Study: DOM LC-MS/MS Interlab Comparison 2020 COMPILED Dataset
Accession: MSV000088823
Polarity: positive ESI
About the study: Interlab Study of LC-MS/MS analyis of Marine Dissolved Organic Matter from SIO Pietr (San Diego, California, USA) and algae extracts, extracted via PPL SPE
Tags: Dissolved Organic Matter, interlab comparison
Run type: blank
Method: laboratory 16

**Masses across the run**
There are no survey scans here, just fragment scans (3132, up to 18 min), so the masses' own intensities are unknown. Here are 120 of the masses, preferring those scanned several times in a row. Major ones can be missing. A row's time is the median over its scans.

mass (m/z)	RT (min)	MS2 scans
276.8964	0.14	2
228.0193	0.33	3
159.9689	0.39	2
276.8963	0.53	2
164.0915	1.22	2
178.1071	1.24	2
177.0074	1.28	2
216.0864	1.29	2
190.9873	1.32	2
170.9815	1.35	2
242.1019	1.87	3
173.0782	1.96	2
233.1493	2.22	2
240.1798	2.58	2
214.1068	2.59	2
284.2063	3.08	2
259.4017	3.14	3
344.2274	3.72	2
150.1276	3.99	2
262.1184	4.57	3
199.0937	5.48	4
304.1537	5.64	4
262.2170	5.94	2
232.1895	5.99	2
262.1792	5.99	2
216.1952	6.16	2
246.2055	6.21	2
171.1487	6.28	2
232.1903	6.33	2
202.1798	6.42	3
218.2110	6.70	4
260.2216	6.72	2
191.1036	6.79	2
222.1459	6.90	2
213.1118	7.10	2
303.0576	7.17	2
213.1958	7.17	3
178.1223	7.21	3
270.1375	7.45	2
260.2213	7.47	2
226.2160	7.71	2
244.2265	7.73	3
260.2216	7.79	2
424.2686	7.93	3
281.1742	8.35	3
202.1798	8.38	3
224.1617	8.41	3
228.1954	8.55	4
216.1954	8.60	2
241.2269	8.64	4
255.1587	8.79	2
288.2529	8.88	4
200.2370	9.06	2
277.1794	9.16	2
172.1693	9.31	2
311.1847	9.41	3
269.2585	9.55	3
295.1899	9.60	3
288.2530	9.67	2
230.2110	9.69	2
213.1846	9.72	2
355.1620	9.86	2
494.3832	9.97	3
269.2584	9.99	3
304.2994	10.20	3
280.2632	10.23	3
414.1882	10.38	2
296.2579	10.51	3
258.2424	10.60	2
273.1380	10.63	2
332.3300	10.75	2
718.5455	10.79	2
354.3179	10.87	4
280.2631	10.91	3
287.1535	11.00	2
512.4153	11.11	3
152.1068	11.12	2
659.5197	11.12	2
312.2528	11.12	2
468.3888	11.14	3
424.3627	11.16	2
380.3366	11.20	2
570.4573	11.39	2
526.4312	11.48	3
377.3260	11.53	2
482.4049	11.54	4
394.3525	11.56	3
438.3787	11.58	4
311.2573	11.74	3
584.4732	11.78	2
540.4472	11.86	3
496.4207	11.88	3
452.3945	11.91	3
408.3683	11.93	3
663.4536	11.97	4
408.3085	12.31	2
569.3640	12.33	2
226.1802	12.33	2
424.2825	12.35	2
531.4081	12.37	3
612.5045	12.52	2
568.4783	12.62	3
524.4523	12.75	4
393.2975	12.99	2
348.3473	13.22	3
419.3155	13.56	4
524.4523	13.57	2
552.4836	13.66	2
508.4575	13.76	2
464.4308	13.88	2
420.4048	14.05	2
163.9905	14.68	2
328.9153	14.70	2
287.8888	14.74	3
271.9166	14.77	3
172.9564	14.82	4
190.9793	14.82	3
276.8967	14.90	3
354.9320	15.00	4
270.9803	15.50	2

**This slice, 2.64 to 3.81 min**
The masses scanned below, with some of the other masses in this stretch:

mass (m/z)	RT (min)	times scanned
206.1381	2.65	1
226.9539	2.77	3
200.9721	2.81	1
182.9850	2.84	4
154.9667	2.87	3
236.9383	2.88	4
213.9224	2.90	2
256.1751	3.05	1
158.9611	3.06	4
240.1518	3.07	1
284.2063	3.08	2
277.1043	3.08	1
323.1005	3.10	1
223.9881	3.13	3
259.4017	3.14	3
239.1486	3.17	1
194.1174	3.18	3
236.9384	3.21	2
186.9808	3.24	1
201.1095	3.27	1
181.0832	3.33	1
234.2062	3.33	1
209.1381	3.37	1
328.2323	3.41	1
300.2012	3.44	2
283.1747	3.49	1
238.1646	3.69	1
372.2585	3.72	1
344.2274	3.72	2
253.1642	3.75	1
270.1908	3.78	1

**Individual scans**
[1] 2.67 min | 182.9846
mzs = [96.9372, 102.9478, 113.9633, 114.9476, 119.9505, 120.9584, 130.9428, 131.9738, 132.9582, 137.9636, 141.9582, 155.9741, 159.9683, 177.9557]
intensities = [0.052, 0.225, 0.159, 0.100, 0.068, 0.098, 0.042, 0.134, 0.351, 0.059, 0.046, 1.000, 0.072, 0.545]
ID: Reads as inorganic or metal-containing ion. Estimated probability 0.80.

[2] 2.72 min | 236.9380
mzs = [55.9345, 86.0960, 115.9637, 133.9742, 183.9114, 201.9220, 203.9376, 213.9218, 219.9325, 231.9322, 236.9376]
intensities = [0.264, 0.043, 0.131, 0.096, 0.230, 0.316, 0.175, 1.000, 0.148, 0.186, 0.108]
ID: Reads as inorganic or metal-containing ion. Estimated probability 0.80.

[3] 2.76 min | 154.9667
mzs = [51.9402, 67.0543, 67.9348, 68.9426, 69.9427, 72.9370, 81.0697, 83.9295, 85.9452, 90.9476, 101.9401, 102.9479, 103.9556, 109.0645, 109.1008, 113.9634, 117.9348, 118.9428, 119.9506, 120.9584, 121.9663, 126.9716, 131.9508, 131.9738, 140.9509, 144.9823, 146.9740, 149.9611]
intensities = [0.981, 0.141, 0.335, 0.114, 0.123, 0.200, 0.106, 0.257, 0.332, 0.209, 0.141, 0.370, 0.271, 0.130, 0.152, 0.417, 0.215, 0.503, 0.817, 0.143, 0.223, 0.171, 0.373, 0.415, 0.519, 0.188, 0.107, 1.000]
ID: Reads as inorganic or metal-containing ion. Estimated probability 0.80.

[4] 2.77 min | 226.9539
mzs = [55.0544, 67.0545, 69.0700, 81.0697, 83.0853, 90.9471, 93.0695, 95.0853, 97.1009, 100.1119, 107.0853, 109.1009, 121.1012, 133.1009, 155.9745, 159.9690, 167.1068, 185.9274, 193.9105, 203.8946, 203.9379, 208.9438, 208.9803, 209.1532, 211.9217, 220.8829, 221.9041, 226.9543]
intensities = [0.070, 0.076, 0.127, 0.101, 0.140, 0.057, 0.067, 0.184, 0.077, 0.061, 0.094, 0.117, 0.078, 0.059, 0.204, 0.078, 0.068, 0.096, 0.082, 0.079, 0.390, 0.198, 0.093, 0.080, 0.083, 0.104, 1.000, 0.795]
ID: Reads as salt cluster ion. A better scan would help confirm this. Estimated probability 0.76.

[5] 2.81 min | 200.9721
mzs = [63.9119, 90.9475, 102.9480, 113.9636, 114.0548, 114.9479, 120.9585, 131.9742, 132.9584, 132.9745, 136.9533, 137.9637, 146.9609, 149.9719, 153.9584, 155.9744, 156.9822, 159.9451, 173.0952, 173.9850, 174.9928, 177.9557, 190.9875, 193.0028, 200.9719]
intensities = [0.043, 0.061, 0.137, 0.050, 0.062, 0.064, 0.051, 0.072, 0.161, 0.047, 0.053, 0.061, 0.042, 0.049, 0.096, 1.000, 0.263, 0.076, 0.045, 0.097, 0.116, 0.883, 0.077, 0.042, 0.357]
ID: Reads as inorganic or metal-containing ion. Estimated probability 0.80.

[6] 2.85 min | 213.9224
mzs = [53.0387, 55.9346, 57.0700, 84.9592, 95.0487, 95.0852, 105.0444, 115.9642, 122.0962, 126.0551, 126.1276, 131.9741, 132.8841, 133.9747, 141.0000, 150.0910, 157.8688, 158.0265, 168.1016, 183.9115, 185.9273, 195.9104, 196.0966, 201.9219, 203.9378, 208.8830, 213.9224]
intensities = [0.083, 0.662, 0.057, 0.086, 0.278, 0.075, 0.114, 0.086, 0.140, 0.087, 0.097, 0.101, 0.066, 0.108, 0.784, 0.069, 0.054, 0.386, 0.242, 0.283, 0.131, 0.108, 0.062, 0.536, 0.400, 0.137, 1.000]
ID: Reads as inorganic or metal-containing ion. Estimated probability 0.80.

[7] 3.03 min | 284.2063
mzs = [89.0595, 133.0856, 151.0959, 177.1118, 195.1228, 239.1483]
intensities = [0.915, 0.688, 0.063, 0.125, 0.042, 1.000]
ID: Tentatively 3,6,9,12,15-Pentaoxaheptadecan-1-ol, CCOCCOCCOCCOCCOCCO (C12H26O6, [M+NH4]+). Estimated probability 0.55. Likely class: Organooxygen compounds.
Peak formulas, by exact mass: 89.0595: C4H9O2+; 133.0856: C6H13O3+; 151.0959: C6H15O4+; 195.1228: C8H19O5+; 239.1483: C10H23O6+
Ranked candidates for C12H26O6 [M+NH4]+: 3,6,9,12,15-Pentaoxaheptadecan-1-ol, CCOCCOCCOCCOCCOCCO 0.55; other 0.45

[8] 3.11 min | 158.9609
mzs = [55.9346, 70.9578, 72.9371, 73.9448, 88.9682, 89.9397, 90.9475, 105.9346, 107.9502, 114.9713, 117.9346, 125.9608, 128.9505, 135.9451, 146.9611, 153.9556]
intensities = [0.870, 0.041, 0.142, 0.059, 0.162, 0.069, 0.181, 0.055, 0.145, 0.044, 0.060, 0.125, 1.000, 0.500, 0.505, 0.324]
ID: Reads as inorganic or metal-containing ion. Estimated probability 0.80.

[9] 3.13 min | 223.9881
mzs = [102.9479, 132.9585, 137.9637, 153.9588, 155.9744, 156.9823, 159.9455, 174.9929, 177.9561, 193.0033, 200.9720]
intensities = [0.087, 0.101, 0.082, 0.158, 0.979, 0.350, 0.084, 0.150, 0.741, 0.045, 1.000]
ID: Reads as inorganic or metal-containing ion. Estimated probability 0.80.

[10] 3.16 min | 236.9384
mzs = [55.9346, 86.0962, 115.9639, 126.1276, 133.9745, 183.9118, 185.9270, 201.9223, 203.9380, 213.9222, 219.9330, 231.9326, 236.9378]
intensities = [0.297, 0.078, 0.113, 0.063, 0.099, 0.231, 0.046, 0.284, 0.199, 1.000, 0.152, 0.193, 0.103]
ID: Reads as inorganic or metal-containing ion. Estimated probability 0.80.

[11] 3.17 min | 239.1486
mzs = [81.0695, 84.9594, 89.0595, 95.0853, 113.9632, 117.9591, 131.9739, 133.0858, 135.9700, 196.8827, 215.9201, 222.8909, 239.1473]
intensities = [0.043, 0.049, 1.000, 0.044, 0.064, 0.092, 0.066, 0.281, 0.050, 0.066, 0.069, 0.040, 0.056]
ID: Ion formula C10H23O6+; adduct and structure open. Possibly formed in the source. Estimated probability 0.99.
Peak formulas, by exact mass: 81.0695: C6H9+; 89.0595: C4H9O2+; 95.0853: C7H11+; 133.0858: C6H13O3+; 239.1473: C10H23O6+ (precursor)

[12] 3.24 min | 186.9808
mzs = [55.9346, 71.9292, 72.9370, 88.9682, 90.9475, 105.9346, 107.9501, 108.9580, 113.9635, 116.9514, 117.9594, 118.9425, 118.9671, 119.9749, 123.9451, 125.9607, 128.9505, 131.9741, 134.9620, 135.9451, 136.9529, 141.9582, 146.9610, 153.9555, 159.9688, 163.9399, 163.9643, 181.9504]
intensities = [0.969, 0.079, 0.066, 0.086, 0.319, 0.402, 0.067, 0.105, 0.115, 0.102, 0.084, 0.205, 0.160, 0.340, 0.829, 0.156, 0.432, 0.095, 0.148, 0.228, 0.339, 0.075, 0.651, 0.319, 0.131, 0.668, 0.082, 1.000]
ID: Reads as inorganic or metal-containing ion. Estimated probability 0.80.

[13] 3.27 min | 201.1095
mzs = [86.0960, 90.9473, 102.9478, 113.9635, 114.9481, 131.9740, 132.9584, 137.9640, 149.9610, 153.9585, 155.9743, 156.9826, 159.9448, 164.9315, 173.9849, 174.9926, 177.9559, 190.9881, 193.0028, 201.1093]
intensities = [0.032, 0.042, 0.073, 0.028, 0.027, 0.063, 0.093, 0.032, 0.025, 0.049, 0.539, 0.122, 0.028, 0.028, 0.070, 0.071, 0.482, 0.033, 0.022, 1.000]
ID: Ion formula C8H18NaO4+; adduct and structure open. Another ion of the same compound would help confirm this.

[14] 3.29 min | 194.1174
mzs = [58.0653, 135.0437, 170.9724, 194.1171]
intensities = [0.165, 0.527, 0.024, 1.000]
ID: Likely formula C11H16NO2 ([M]+, ion C11H16NO2+). Estimated probability 0.86.
Peak formulas, by exact mass: 58.0653: C3H8N+; 135.0437: C8H7O2+; 194.1171: C11H16NO2+ (precursor)
Ranked candidates for C11H16NO2 [M]+: (4-carboxyphenyl)methyl-trimethylazanium, C[N+](C)(C)Cc1ccc(C(=O)O)cc1 0.52; (3-carboxyphenyl)methyl-trimethylazanium, C[N+](C)(C)Cc1cccc(C(=O)O)c1 0.06; other 0.42

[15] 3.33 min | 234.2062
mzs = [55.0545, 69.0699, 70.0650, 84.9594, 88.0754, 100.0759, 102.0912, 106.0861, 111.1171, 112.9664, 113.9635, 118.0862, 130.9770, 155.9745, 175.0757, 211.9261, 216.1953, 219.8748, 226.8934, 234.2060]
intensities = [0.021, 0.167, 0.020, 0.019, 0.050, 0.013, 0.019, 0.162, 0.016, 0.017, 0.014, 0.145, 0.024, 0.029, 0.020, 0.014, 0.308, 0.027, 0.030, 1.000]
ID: Likely formula C12H27NO3 ([M+H]+, ion C12H28NO3+). Estimated probability 0.97. Likely class: Organonitrogen compounds.
Peak formulas, by exact mass: 55.0545: C4H7+; 69.0699: C5H9+; 70.0650: C4H8N+; 88.0754: C4H10NO+; 100.0759: C5H10NO+; 102.0912: C5H12NO+; 106.0861: C4H12NO2+; 111.1171: C8H15+; 118.0862: C5H12NO2+; 216.1953: C12H26NO2+; 234.2060: C12H28NO3+ (precursor)
Ranked candidates for C12H27NO3 [M+H]+: 1-[bis(2-hydroxyethyl)amino]octan-2-ol, CCCCCCC(O)CN(CCO)CCO 0.07; CCCCCC(O)CCN(CCO)CCO (in silico) 0.03; other 0.90

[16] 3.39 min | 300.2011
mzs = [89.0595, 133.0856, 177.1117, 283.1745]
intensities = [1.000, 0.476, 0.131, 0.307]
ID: Hexaethylene glycol, OCCOCCOCCOCCOCCOCCO; C12H26O7, [M+NH4]+. No standard was run. Estimated probability 0.94. Likely class: Organooxygen compounds.
Peak formulas, by exact mass: 89.0595: C4H9O2+ (piece *CCOCCO); 133.0856: C6H13O3+ (piece *CCOCCOCCO); 283.1745: C12H27O7+
Ranked candidates for C12H26O7 [M+NH4]+: Hexaethylene glycol, OCCOCCOCCOCCOCCOCCO 0.94; other 0.06

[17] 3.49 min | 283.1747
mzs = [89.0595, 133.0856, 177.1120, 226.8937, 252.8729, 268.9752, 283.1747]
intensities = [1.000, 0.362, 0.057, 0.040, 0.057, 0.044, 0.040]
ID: Elutes with scan 16, and together they fit one molecule, C12H26O7, as [M+NH4]+ there and [M+H]+ here. The ion is then C12H27O7+.
Peak formulas, by exact mass: 89.0595: C4H9O2+; 133.0856: C6H13O3+; 177.1120: C8H17O4+; 283.1747: C12H27O7+ (precursor)

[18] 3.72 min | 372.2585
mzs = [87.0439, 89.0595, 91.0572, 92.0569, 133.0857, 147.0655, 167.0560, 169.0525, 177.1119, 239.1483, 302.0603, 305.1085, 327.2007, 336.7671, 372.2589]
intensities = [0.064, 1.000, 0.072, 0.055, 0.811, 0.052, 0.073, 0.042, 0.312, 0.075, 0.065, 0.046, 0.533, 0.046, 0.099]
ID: Likely formula C16H34O8 ([M+NH4]+, ion C16H38NO8+). Estimated probability 0.93.
Peak formulas, by exact mass: 87.0439: C4H7O2+; 89.0595: C4H9O2+; 133.0857: C6H13O3+; 147.0655: C6H11O4+; 177.1119: C8H17O4+; 239.1483: C10H23O6+; 327.2007: C14H31O8+; 372.2589: C16H38NO8+ (precursor)
Ranked candidates for C16H34O8 [M+NH4]+: CCOCCOCCOCCOCCOCCOCCOCCO 0.20; other 0.80

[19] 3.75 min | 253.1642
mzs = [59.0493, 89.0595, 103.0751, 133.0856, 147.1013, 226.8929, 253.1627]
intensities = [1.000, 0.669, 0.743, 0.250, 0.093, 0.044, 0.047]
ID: [M+H]+ of 2,5,8,11,14-Pentaoxahexadecan-16-ol (C11H24O6); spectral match. COCCOCCOCCOCCOCCO Stereochemistry is not determined. Belongs to Organooxygen compounds.
Peak formulas, by exact mass: 59.0493: C3H7O+; 89.0595: C4H9O2+; 103.0751: C5H11O2+ (piece *CCOCCOC); 133.0856: C6H13O3+; 147.1013: C7H15O3+ (piece *CCOCCOCCOC); 253.1627: C11H25O6+ (precursor)

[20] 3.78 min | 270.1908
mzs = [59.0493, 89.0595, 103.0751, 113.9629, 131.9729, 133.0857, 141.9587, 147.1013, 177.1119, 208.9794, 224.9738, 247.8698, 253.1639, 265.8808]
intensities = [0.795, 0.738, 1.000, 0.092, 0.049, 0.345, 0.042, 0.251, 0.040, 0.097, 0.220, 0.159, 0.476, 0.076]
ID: Elutes with scan 19, and together they fit one molecule, C11H24O6, as [M+H]+ there and [M+NH4]+ here. 2,5,8,11,14-Pentaoxahexadecan-16-ol, COCCOCCOCCOCCOCCO; C11H24O6, [M+NH4]+. No standard was run. Estimated probability 0.90. Likely class: Organooxygen compounds.
Peak formulas, by exact mass: 59.0493: C3H7O+; 89.0595: C4H9O2+; 103.0751: C5H11O2+ (piece *CCOCCOC); 133.0857: C6H13O3+; 147.1013: C7H15O3+ (piece *CCOCCOCCOC); 177.1119: C8H17O4+; 253.1639: C11H25O6+
Ranked candidates for C11H24O6 [M+NH4]+: 2,5,8,11,14-Pentaoxahexadecan-16-ol, COCCOCCOCCOCCOCCO 0.90; other 0.10

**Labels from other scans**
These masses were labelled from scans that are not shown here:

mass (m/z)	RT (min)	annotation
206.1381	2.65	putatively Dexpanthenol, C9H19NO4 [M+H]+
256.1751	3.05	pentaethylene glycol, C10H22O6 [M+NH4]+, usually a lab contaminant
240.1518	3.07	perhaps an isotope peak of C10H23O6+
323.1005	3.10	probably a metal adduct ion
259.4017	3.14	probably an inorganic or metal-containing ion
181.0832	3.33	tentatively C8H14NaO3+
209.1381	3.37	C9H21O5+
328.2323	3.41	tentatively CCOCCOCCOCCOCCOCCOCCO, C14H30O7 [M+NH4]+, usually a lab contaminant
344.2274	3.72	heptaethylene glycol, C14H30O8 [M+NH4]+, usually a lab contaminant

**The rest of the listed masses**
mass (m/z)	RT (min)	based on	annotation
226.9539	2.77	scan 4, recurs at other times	probably a salt cluster ion (perhaps background, or a peak's tail)
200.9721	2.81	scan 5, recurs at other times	probably an inorganic or metal-containing ion (perhaps background, or a peak's tail)
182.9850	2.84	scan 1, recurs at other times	probably an inorganic or metal-containing ion (perhaps background, or a peak's tail)
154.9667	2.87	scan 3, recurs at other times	probably an inorganic or metal-containing ion (perhaps background, or a peak's tail)
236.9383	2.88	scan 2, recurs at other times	probably an inorganic or metal-containing ion (perhaps background, or a peak's tail)
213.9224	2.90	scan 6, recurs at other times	probably an inorganic or metal-containing ion (perhaps background, or a peak's tail)
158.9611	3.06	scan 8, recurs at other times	probably an inorganic or metal-containing ion (perhaps background, or a peak's tail)
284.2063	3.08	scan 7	tentatively 3,6,9,12,15-Pentaoxaheptadecan-1-ol, C12H26O6 [M+NH4]+, usually a lab contaminant
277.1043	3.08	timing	probably [M+K]+ of the molecule that gives 256.1751 (pentaethylene glycol), usually a lab contaminant
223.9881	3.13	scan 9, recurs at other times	probably an inorganic or metal-containing ion (perhaps background, or a peak's tail)
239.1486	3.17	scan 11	C10H23O6+
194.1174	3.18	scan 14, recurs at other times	probably C11H16NO2 [M]+ (perhaps background, or a peak's tail)
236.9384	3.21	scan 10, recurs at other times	probably an inorganic or metal-containing ion (perhaps background, or a peak's tail)
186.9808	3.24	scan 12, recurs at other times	probably an inorganic or metal-containing ion (perhaps background, or a peak's tail)
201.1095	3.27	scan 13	probably C8H18NaO4+
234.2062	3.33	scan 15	probably C12H27NO3 [M+H]+
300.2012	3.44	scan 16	Hexaethylene glycol, C12H26O7 [M+NH4]+, usually a lab contaminant
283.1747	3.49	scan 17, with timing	probably [M+H]+ of the molecule that gives 300.2012 (Hexaethylene glycol), usually a lab contaminant
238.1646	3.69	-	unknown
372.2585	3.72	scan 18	probably C16H34O8 [M+NH4]+
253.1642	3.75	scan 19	putatively 2,5,8,11,14-Pentaoxahexadecan-16-ol, C11H24O6 [M+H]+, usually a lab contaminant
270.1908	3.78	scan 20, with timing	probably [M+NH4]+ of the molecule that gives 253.1642 (putatively 2,5,8,11,14-Pentaoxahexadecan-16-ol), usually a lab contaminant

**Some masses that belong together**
- At 3.05 min, 2 masses probably come from one molecule, pentaethylene glycol (C10H22O6), usually a lab contaminant: 256.1751 [M+NH4]+ and 277.1043 [M+K]+.
- At 3.44 min, 2 masses probably come from one molecule, Hexaethylene glycol (C12H26O7), usually a lab contaminant: 300.2012 [M+NH4]+ and 283.1747 [M+H]+.
- At 3.75 min, 2 masses probably come from one molecule, putatively 2,5,8,11,14-Pentaoxahexadecan-16-ol (C11H24O6), usually a lab contaminant: 253.1642 [M+H]+ and 270.1908 [M+NH4]+.